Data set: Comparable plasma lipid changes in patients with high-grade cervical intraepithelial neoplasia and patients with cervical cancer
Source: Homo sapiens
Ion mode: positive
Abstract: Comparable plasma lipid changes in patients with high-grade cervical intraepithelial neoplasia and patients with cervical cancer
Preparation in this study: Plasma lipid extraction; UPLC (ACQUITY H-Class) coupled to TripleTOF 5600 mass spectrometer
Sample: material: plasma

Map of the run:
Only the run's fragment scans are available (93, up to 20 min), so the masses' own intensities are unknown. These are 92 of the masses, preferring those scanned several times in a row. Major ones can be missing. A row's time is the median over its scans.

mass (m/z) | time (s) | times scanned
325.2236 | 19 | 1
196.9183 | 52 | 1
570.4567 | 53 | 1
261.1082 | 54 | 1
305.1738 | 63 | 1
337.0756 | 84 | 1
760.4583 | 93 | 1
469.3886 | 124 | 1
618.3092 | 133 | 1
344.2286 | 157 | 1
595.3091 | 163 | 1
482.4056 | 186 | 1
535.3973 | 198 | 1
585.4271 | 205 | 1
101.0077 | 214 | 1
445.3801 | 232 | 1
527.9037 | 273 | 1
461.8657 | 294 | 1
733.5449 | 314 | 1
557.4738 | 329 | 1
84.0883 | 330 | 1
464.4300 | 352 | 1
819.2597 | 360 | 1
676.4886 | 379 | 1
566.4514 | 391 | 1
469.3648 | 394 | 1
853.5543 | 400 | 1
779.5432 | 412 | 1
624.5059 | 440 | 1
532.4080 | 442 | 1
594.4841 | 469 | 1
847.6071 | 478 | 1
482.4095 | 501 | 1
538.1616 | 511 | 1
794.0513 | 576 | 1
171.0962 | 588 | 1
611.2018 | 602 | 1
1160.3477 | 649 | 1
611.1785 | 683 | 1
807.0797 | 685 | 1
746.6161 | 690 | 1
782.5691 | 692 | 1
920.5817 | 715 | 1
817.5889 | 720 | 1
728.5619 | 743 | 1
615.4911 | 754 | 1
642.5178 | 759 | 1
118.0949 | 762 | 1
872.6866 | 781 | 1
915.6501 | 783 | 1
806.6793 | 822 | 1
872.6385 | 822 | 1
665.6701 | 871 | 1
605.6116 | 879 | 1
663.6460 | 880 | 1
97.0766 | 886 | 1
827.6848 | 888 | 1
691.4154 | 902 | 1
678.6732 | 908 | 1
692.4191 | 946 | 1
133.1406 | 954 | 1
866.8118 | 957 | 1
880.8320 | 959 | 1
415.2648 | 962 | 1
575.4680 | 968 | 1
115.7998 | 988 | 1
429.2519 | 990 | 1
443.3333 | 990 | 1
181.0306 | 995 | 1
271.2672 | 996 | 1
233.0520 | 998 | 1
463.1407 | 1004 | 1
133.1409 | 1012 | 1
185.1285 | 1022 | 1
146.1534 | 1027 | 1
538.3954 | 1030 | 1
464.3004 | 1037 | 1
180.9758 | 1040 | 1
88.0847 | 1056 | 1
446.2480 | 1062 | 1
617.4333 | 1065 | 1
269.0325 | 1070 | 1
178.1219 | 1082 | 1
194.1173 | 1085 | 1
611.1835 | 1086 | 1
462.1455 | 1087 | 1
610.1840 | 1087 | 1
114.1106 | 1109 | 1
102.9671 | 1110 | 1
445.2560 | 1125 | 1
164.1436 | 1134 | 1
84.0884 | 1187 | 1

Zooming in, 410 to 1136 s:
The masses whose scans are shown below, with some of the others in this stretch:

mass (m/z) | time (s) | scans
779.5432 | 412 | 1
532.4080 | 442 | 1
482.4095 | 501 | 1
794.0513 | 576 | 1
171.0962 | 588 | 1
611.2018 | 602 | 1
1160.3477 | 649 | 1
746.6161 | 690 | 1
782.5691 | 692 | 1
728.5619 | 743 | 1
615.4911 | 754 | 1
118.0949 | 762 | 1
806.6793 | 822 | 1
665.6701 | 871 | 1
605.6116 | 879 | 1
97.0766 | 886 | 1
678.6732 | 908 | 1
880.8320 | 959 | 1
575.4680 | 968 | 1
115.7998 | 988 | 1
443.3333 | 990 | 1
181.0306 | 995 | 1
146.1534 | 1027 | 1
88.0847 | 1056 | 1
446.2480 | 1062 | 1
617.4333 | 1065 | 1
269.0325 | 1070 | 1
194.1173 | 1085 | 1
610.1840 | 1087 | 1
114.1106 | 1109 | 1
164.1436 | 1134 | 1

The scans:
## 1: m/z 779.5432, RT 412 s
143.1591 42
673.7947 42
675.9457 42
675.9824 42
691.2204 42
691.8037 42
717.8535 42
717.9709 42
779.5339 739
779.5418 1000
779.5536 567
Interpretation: Best ion formula, uncertain: C44H77NO8P+. What was isolated is the M+1 isotope of that ion.

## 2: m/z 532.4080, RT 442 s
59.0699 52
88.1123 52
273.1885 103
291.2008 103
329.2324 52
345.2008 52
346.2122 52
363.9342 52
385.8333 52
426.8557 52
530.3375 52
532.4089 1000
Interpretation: Best ion formula, uncertain: C30H59O5S+. What was isolated is the M+1 isotope of that ion.

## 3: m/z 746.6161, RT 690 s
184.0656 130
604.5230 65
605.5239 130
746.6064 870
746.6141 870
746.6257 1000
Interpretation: Ion C41H85N3O6P+, likely [M+NH4]+ of C41H81N2O6P; structure open. Estimated probability 0.74.
Peaks: 746.6257 = precursor | 746.6141 = precursor | 605.5239 = C35H74O5P+

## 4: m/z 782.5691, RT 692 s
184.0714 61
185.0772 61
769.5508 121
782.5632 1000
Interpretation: Best ion formula, uncertain: C44H81NO8P+.

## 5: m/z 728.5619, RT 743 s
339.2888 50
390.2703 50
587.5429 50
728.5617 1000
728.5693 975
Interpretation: Ion C41H79NO7P+, likely [M+H]+ of C41H78NO7P; structure open. Estimated probability 0.82. Likely class: Glycerophospholipids.
Peaks: 728.5617 = precursor | 587.5429 = C39H71O3+ | 339.2888 = C21H39O3+

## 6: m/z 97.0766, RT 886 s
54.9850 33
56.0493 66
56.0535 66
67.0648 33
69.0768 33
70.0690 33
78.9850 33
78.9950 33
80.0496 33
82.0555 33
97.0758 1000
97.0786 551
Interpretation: Best ion formula, uncertain: C5H9N2+.

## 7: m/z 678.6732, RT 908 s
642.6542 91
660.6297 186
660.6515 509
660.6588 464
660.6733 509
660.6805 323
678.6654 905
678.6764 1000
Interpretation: Best ion formula, uncertain: C44H88NO3+. Estimated probability 0.51.
Peaks: 678.6764 = precursor | 660.6588 = C44H86NO2+ | 642.6542 = C44H84NO+

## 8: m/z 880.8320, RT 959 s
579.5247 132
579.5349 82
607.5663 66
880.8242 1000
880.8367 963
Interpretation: Composition C55H110NO6+; not identified further. Estimated probability 0.97.
Peaks: 880.8367 = precursor | 880.8242 = precursor | 607.5663 = C39H75O4+ | 579.5349 = C37H71O4+

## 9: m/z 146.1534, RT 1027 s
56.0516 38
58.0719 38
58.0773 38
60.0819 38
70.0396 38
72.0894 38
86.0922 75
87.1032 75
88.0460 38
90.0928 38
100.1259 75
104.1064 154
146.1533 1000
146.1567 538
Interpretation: Best ion formula, uncertain: C8H20NO+.

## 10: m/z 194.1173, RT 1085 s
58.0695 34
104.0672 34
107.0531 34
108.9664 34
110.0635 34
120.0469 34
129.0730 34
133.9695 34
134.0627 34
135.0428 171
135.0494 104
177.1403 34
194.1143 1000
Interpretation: Best ion formula, uncertain: C11H16NO2+. This scan alone may not settle the call.

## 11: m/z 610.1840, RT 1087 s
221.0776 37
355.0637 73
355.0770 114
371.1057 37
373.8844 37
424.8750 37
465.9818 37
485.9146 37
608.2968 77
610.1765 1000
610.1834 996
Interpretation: Reads as siloxane background ion. This scan alone may not settle the call. Estimated probability 0.91.

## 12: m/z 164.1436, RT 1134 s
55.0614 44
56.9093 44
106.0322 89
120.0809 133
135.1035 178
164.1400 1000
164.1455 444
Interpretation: Tentatively N,N-diethyl-4-methylaniline, CCN(CC)c1ccc(C)cc1 (C11H17N, [M+H]+). Estimated probability 0.65.
Chance of each structure for C11H17N [M+H]+: N,N-diethyl-4-methylaniline, CCN(CC)c1ccc(C)cc1, p=0.65 | N,N-diethyl-3-methylaniline, CCN(CC)c1cccc(C)c1, p=0.09 | something else, p=0.26
Peaks: 120.0809 = C8H10N+

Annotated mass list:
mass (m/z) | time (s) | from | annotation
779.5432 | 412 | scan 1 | perhaps an isotope peak of C44H77NO8P+
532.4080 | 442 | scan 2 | perhaps an isotope peak of C30H59O5S+
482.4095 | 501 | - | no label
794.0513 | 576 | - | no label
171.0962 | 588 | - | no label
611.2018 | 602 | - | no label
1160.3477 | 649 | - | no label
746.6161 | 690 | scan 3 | probably C41H81N2O6P [M+NH4]+
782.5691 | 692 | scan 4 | tentatively C44H81NO8P+
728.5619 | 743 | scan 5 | probably C41H78NO7P [M+H]+
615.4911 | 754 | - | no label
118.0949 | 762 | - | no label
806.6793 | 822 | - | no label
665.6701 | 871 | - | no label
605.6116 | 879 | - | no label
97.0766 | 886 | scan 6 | tentatively C5H9N2+
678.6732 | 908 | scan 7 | tentatively C44H88NO3+
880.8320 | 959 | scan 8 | C55H110NO6+
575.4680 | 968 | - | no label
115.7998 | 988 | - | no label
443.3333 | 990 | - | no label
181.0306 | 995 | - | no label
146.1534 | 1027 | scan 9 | tentatively C8H20NO+
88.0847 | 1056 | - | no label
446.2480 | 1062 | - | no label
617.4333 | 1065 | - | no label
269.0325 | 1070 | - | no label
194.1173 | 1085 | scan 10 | tentatively C11H16NO2+
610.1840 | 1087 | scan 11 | probably a siloxane background ion
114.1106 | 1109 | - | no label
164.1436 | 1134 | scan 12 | tentatively N,N-diethyl-4-methylaniline, C11H17N [M+H]+